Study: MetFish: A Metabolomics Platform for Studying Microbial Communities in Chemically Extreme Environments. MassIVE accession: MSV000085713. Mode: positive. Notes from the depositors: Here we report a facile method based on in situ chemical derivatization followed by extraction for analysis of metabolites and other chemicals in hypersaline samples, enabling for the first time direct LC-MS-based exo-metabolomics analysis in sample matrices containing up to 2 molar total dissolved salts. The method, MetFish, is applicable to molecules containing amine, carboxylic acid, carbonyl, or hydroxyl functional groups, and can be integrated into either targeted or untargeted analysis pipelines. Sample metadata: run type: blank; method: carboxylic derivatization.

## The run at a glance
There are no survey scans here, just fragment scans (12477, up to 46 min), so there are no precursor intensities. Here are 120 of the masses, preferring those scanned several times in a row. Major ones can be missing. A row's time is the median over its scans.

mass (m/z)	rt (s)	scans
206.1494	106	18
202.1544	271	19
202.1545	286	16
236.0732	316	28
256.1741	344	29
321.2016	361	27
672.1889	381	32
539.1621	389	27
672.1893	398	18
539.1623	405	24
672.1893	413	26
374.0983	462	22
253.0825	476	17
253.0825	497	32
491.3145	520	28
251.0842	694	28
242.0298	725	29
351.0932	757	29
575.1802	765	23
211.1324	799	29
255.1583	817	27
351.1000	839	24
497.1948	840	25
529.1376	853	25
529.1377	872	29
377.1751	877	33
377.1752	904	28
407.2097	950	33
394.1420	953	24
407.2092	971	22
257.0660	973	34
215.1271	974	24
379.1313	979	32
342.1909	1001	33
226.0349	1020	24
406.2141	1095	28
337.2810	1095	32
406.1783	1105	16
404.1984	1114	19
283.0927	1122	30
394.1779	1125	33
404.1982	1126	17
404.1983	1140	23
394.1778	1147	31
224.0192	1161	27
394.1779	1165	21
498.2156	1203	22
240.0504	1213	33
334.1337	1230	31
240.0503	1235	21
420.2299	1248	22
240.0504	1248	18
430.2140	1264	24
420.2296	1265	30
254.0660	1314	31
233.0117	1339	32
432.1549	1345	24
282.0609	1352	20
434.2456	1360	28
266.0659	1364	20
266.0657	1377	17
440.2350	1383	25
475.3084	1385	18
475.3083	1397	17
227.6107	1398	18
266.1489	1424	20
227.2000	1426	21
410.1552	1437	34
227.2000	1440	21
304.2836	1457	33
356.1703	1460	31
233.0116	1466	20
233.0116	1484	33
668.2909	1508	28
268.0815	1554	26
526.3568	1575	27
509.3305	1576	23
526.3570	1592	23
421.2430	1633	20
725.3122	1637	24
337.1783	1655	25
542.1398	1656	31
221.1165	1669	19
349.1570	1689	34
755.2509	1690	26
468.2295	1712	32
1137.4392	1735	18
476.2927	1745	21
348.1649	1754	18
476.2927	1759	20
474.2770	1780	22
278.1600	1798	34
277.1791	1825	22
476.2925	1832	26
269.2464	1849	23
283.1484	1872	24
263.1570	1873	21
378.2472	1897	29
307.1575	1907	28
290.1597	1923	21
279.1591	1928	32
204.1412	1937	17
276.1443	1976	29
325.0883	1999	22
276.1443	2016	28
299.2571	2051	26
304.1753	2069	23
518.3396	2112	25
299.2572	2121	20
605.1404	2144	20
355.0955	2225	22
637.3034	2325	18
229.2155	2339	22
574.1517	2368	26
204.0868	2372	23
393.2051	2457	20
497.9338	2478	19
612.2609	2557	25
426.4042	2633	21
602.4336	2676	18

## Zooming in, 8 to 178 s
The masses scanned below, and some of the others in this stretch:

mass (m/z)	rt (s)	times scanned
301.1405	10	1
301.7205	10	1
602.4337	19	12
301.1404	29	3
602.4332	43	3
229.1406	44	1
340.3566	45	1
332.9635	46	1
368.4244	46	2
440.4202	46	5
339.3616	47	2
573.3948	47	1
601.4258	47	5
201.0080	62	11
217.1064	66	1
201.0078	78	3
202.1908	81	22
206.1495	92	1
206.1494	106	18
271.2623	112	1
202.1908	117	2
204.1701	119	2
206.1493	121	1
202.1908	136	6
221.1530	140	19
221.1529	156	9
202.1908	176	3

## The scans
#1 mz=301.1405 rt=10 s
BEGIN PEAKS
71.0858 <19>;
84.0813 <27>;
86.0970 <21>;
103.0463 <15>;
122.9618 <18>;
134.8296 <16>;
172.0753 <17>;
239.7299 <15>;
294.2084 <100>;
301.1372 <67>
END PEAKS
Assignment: By mass alone: 86.0970 C5H12N+, 84.0813 C5H10N+, 71.0858 C5H11+.

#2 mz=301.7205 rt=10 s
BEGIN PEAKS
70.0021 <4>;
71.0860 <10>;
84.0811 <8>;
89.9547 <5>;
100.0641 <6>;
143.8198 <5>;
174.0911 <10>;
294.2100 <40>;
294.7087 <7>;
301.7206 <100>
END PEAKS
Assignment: By mass alone: 84.0811 C5H10N+, 71.0860 C5H11+.

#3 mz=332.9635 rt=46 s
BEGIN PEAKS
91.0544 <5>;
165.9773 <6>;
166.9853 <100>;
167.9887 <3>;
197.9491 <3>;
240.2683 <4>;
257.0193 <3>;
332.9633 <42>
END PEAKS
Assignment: Possibly a dimer of the ion at 166.9853. By mass alone: 91.0544 C7H7+. Tentative formulas, best first: C7H8N2NaO8P2+, score 0.10.

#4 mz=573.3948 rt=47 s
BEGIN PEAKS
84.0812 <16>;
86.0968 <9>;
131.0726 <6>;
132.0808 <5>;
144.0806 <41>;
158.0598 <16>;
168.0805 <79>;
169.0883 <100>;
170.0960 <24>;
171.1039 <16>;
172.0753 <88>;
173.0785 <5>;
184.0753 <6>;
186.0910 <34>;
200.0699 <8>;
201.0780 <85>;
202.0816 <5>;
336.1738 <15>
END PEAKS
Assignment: By mass alone: 170.0960 C12H12N+, 144.0806 C10H10N+, 132.0808 C9H10N+, 86.0968 C5H12N+, 84.0812 C5H10N+.

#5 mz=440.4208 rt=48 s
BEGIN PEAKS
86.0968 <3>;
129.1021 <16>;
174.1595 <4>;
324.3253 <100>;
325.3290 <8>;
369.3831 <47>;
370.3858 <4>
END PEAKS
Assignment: By mass alone: 129.1021 C6H13N2O+. Tentative formulas, best first: C26H54N3O2+, score 0.18.

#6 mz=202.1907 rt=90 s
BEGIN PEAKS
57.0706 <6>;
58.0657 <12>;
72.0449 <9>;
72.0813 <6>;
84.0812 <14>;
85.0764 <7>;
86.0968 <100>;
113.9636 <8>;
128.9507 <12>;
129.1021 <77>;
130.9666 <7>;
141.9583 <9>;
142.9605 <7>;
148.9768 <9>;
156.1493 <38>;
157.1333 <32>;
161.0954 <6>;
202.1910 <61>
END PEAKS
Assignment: Tentative composition C10H24N3O+.
Fragment ions: 202.1910 = C10H24N3O+ precursor; 157.1333 = C8H17N2O+ (loss of C2H7N); 156.1493 = C8H18N3+ (loss of C2H6O); 129.1021 = C6H13N2O+ (loss of C4H11N); 86.0968 = C5H12N+; 85.0764 = C4H9N2+; 84.0812 = C5H10N+; 72.0813 = C4H10N+; 72.0449 = C3H6NO+; 58.0657 = C3H8N+; 57.0706 = C4H9+

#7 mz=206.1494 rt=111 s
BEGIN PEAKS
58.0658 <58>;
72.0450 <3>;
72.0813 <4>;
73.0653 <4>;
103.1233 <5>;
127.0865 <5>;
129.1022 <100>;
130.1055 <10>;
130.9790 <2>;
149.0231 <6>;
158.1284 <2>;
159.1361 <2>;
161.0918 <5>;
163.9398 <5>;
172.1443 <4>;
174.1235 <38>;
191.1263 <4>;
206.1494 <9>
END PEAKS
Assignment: Tentative composition C8H20N3O3+.
Fragment ions: 206.1494 = C8H20N3O3+ precursor; 174.1235 = C7H16N3O2+ (loss of CH4O); 161.0918 = C6H13N2O3+ (loss of C2H7N); 129.1022 = C6H13N2O+ (loss of C2H7NO2); 127.0865 = C6H11N2O+; 103.1233 = C5H15N2+; 72.0813 = C4H10N+; 58.0658 = C3H8N+

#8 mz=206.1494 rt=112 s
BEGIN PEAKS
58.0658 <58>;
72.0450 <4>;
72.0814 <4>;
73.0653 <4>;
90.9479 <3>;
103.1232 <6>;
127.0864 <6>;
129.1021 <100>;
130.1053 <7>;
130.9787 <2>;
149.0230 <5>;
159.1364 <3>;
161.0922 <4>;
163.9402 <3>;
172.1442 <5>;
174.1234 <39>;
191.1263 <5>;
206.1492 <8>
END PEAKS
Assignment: Tentative composition C8H20N3O3+.
Fragment ions: 206.1492 = C8H20N3O3+ precursor; 174.1234 = C7H16N3O2+ (loss of CH4O); 161.0922 = C6H13N2O3+ (loss of C2H7N); 129.1021 = C6H13N2O+ (loss of C2H7NO2); 127.0864 = C6H11N2O+; 103.1232 = C5H15N2+; 58.0658 = C3H8N+

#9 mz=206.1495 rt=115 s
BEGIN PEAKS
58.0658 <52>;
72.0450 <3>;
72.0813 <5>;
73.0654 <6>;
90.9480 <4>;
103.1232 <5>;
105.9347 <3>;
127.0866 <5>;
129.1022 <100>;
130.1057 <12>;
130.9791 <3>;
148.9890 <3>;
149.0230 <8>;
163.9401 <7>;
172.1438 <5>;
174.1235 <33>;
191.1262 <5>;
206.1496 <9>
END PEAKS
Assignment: Tentative composition C8H20N3O3+.
Fragment ions: 206.1496 = C8H20N3O3+ precursor; 174.1235 = C7H16N3O2+ (loss of CH4O); 129.1022 = C6H13N2O+ (loss of C2H7NO2); 127.0866 = C6H11N2O+; 103.1232 = C5H15N2+; 73.0654 = C4H9O+; 72.0813 = C4H10N+; 58.0658 = C3H8N+

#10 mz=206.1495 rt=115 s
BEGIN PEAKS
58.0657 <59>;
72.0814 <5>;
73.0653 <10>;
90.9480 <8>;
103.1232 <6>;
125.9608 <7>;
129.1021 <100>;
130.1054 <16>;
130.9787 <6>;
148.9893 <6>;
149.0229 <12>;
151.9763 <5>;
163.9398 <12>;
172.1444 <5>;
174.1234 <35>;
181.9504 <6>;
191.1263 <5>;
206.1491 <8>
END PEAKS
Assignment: Tentative composition C8H20N3O3+.
Fragment ions: 206.1491 = C8H20N3O3+ precursor; 174.1234 = C7H16N3O2+ (loss of CH4O); 129.1021 = C6H13N2O+ (loss of C2H7NO2); 103.1232 = C5H15N2+; 73.0653 = C4H9O+; 72.0814 = C4H10N+; 58.0657 = C3H8N+

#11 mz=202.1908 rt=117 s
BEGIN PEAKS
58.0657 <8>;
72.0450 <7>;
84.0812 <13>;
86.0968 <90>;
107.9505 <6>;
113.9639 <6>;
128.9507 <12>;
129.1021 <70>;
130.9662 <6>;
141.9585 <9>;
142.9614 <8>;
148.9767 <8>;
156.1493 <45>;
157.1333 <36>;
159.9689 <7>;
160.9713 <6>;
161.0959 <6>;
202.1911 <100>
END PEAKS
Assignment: Tentative composition C10H24N3O+.
Fragment ions: 202.1911 = C10H24N3O+ precursor; 157.1333 = C8H17N2O+ (loss of C2H7N); 156.1493 = C8H18N3+ (loss of C2H6O); 129.1021 = C6H13N2O+ (loss of C4H11N); 86.0968 = C5H12N+; 84.0812 = C5H10N+; 72.0450 = C3H6NO+; 58.0657 = C3H8N+

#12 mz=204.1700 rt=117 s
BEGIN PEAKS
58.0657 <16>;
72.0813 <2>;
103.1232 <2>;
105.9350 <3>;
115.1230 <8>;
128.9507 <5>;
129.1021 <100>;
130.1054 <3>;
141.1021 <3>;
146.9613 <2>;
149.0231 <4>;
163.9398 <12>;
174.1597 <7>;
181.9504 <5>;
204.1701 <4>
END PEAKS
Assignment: By mass alone: 174.1597 C8H20N3O+, 129.1021 C6H13N2O+, 115.1230 C6H15N2+, 58.0657 C3H8N+. Tentative formulas, best first: C9H22N3O2+, score 0.45.

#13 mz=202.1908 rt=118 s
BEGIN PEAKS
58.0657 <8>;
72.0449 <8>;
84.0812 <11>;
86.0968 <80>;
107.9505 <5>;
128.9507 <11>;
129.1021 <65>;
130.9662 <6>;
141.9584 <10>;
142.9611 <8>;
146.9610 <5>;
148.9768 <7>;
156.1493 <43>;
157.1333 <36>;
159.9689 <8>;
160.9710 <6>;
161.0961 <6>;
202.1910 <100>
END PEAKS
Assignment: Tentative composition C10H24N3O+.
Fragment ions: 202.1910 = C10H24N3O+ precursor; 157.1333 = C8H17N2O+ (loss of C2H7N); 156.1493 = C8H18N3+ (loss of C2H6O); 129.1021 = C6H13N2O+ (loss of C4H11N); 86.0968 = C5H12N+; 84.0812 = C5H10N+; 72.0449 = C3H6NO+; 58.0657 = C3H8N+

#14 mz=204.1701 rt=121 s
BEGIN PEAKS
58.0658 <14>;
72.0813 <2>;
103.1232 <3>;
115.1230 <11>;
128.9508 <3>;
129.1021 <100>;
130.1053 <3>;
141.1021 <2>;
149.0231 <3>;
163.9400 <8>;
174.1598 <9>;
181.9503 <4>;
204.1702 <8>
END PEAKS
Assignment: Tentative composition C9H22N3O2+. The call may need more than this one scan.
Ranked candidates for C9H21N3O2 [M+H]+: 8% NCCCCNCCCNC(=O)CO (in silico); 6% NCCCNCCCCNC(=O)CO (in silico); 86% something else
Fragment ions: 204.1702 = C9H22N3O2+ precursor; 174.1598 = C8H20N3O+ (loss of CH2O); 129.1021 = C6H13N2O+ (loss of C3H9NO); 115.1230 = C6H15N2+ (loss of C3H7NO2); 58.0658 = C3H8N+

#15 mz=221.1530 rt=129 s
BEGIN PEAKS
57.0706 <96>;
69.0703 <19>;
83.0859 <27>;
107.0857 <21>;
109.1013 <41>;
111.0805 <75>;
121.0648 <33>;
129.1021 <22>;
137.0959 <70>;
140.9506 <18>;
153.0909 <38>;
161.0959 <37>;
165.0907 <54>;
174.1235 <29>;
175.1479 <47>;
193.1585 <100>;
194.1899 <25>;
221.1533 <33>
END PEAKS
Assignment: Possibly a dimer of the ion at 111.0805. Mass differences fit CO to 193.1585, CH2O2 to 175.1479, C4H8 to 165.0907, C5H8 to 153.0909. By mass alone: 137.0959 C9H13O+, 121.0648 C8H9O+, 111.0805 C7H11O+, 109.1013 C8H13+, 107.0857 C8H11+, 83.0859 C6H11+, 69.0703 C5H9+.

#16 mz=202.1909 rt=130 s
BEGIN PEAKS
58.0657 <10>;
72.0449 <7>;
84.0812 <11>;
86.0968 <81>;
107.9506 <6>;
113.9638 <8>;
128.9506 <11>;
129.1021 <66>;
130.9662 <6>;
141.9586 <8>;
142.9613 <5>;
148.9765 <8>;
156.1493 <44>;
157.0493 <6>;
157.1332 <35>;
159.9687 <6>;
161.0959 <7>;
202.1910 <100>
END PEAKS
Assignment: Tentative composition C10H24N3O+.
Fragment ions: 202.1910 = C10H24N3O+ precursor; 157.1332 = C8H17N2O+ (loss of C2H7N); 156.1493 = C8H18N3+ (loss of C2H6O); 129.1021 = C6H13N2O+ (loss of C4H11N); 86.0968 = C5H12N+; 84.0812 = C5H10N+; 72.0449 = C3H6NO+; 58.0657 = C3H8N+

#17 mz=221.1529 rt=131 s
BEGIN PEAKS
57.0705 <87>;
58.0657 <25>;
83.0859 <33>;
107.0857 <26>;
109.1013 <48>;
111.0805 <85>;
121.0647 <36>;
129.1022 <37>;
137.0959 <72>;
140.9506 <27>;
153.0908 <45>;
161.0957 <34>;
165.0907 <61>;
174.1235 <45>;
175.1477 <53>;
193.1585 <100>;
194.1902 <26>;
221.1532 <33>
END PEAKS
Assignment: Possibly a dimer of the ion at 111.0805. Mass differences fit CO to 193.1585, CH2O2 to 175.1477, C4H8 to 165.0907, C5H8 to 153.0908. By mass alone: 137.0959 C9H13O+, 121.0647 C8H9O+, 111.0805 C7H11O+, 109.1013 C8H13+, 107.0857 C8H11+, 83.0859 C6H11+, 58.0657 C3H8N+, 57.0705 C4H9+.

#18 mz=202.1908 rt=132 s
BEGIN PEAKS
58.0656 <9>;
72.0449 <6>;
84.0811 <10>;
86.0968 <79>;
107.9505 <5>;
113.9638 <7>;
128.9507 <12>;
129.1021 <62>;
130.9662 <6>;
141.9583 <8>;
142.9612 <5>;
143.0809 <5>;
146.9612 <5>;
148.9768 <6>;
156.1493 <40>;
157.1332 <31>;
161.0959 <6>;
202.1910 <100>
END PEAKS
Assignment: Tentative composition C10H24N3O+.
Fragment ions: 202.1910 = C10H24N3O+ precursor; 157.1332 = C8H17N2O+ (loss of C2H7N); 156.1493 = C8H18N3+ (loss of C2H6O); 129.1021 = C6H13N2O+ (loss of C4H11N); 86.0968 = C5H12N+; 84.0811 = C5H10N+; 72.0449 = C3H6NO+; 58.0656 = C3H8N+

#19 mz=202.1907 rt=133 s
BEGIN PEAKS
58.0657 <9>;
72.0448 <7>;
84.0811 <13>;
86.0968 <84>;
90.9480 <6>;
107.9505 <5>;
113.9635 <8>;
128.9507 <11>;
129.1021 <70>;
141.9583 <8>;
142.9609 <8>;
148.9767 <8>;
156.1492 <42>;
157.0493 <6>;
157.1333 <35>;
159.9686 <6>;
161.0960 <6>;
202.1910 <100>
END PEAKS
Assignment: Tentative composition C10H24N3O+.
Fragment ions: 202.1910 = C10H24N3O+ precursor; 157.1333 = C8H17N2O+ (loss of C2H7N); 156.1492 = C8H18N3+ (loss of C2H6O); 129.1021 = C6H13N2O+ (loss of C4H11N); 86.0968 = C5H12N+; 84.0811 = C5H10N+; 72.0448 = C3H6NO+; 58.0657 = C3H8N+

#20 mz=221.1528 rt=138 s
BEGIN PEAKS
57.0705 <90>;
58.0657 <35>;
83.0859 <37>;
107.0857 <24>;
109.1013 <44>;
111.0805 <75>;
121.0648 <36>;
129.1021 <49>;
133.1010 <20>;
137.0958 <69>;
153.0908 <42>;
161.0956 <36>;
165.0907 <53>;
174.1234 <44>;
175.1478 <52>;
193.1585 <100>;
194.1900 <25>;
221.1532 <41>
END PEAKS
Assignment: Possibly a dimer of the ion at 111.0805. Mass differences fit CO to 193.1585, CH2O2 to 175.1478, C4H8 to 165.0907, C5H8 to 153.0908. By mass alone: 137.0958 C9H13O+, 133.1010 C10H13+, 121.0648 C8H9O+, 111.0805 C7H11O+, 109.1013 C8H13+, 107.0857 C8H11+, 83.0859 C6H11+, 58.0657 C3H8N+, 57.0705 C4H9+.

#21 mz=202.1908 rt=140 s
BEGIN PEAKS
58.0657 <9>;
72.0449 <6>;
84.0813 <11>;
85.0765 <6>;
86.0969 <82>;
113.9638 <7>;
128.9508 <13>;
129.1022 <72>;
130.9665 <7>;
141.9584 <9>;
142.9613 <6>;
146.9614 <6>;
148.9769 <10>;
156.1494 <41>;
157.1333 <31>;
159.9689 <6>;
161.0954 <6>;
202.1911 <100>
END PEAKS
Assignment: Tentative composition C10H24N3O+.
Fragment ions: 202.1911 = C10H24N3O+ precursor; 157.1333 = C8H17N2O+ (loss of C2H7N); 156.1494 = C8H18N3+ (loss of C2H6O); 129.1022 = C6H13N2O+ (loss of C4H11N); 86.0969 = C5H12N+; 85.0765 = C4H9N2+; 84.0813 = C5H10N+; 72.0449 = C3H6NO+; 58.0657 = C3H8N+

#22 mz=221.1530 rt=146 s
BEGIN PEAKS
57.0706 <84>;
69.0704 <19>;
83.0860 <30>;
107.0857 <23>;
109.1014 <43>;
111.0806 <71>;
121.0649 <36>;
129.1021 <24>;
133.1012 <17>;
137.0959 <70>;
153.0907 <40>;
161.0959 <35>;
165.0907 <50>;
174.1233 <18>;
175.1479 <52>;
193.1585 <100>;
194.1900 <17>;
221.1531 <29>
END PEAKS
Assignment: Possibly a dimer of the ion at 111.0806. Mass differences fit CO to 193.1585, CH2O2 to 175.1479, C4H8 to 165.0907, C5H8 to 153.0907. By mass alone: 137.0959 C9H13O+, 133.1012 C10H13+, 121.0649 C8H9O+, 111.0806 C7H11O+, 109.1014 C8H13+, 107.0857 C8H11+, 83.0860 C6H11+, 69.0704 C5H9+.

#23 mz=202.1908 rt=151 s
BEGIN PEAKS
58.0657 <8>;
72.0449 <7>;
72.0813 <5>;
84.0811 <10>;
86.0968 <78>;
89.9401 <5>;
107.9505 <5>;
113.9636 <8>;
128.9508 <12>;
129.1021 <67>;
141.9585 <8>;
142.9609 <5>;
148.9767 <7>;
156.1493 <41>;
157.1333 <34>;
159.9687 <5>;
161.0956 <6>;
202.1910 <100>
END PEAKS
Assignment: Tentative composition C10H24N3O+.
Fragment ions: 202.1910 = C10H24N3O+ precursor; 157.1333 = C8H17N2O+ (loss of C2H7N); 156.1493 = C8H18N3+ (loss of C2H6O); 129.1021 = C6H13N2O+ (loss of C4H11N); 86.0968 = C5H12N+; 84.0811 = C5H10N+; 72.0813 = C4H10N+; 72.0449 = C3H6NO+; 58.0657 = C3H8N+

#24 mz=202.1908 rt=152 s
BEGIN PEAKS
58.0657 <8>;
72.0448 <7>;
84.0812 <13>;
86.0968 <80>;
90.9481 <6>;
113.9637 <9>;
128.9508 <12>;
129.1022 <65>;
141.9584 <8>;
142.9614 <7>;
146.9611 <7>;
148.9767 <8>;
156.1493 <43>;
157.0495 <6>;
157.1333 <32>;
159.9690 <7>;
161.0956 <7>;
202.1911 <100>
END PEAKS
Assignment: Tentative composition C10H24N3O+.
Fragment ions: 202.1911 = C10H24N3O+ precursor; 157.1333 = C8H17N2O+ (loss of C2H7N); 156.1493 = C8H18N3+ (loss of C2H6O); 129.1022 = C6H13N2O+ (loss of C4H11N); 86.0968 = C5H12N+; 84.0812 = C5H10N+; 72.0448 = C3H6NO+; 58.0657 = C3H8N+

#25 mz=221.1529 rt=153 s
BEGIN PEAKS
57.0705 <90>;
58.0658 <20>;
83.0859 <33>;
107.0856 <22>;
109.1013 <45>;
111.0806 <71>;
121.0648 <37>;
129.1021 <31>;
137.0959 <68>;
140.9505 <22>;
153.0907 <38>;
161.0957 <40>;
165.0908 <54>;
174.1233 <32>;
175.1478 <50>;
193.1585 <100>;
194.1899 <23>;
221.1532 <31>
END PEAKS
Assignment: Possibly a dimer of the ion at 111.0806. Mass differences fit CO to 193.1585, CH2O2 to 175.1478, C4H8 to 165.0908, C5H8 to 153.0907. By mass alone: 137.0959 C9H13O+, 121.0648 C8H9O+, 111.0806 C7H11O+, 109.1013 C8H13+, 107.0856 C8H11+, 83.0859 C6H11+, 58.0658 C3H8N+, 57.0705 C4H9+.

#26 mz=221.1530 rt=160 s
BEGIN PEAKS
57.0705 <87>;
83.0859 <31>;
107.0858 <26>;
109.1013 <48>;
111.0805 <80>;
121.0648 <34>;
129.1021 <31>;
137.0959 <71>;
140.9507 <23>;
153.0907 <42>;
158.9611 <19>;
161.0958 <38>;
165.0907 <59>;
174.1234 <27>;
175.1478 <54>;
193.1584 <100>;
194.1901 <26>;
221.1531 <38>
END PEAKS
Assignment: Possibly a dimer of the ion at 111.0805. Mass differences fit CO to 193.1584, CH2O2 to 175.1478, C4H8 to 165.0907, C5H8 to 153.0907. By mass alone: 137.0959 C9H13O+, 121.0648 C8H9O+, 111.0805 C7H11O+, 109.1013 C8H13+, 107.0858 C8H11+, 83.0859 C6H11+, 57.0705 C4H9+.

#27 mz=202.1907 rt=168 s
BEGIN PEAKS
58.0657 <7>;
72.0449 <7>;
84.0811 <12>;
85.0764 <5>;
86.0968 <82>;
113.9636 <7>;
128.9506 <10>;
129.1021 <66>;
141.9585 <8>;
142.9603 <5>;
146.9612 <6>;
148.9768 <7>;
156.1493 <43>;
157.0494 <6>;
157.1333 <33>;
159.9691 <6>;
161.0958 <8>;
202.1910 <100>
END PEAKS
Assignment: Tentative composition C10H24N3O+.
Fragment ions: 202.1910 = C10H24N3O+ precursor; 157.1333 = C8H17N2O+ (loss of C2H7N); 156.1493 = C8H18N3+ (loss of C2H6O); 129.1021 = C6H13N2O+ (loss of C4H11N); 86.0968 = C5H12N+; 85.0764 = C4H9N2+; 84.0811 = C5H10N+; 72.0449 = C3H6NO+; 58.0657 = C3H8N+

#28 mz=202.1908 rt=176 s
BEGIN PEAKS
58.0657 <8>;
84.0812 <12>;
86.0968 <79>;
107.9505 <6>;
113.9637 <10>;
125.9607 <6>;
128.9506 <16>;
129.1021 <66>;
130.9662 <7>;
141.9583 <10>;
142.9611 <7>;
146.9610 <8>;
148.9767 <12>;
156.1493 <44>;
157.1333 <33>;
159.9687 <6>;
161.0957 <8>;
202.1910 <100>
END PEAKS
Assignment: Tentative composition C10H24N3O+.
Fragment ions: 202.1910 = C10H24N3O+ precursor; 157.1333 = C8H17N2O+ (loss of C2H7N); 156.1493 = C8H18N3+ (loss of C2H6O); 129.1021 = C6H13N2O+ (loss of C4H11N); 86.0968 = C5H12N+; 84.0812 = C5H10N+; 58.0657 = C3H8N+

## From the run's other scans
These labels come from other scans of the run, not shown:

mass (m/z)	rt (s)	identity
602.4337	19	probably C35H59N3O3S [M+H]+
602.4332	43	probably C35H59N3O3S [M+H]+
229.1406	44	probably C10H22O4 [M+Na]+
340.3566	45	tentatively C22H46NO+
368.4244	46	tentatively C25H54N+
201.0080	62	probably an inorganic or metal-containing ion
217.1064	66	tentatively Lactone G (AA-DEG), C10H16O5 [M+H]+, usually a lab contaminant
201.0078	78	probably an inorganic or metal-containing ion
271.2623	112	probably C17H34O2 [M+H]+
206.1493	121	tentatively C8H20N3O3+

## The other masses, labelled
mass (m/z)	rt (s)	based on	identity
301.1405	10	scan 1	not assigned
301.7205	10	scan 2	not assigned
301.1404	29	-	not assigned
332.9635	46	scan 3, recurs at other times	not assigned (perhaps background, or a peak's tail)
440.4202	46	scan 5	not assigned
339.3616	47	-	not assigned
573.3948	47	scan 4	not assigned
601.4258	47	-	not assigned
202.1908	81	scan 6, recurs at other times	tentatively C10H24N3O+ (perhaps background, or a peak's tail)
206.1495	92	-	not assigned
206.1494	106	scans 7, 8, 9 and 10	tentatively C8H20N3O3+
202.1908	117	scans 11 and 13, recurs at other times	tentatively C10H24N3O+ (perhaps background, or a peak's tail)
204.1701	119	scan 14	tentatively C9H22N3O2+
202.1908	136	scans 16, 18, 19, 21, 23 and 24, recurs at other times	tentatively C10H24N3O+ (perhaps background, or a peak's tail)
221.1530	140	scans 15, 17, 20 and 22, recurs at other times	not assigned (perhaps background, or a peak's tail)
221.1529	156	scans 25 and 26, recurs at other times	not assigned (perhaps background, or a peak's tail)
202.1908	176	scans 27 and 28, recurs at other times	tentatively C10H24N3O+ (perhaps background, or a peak's tail)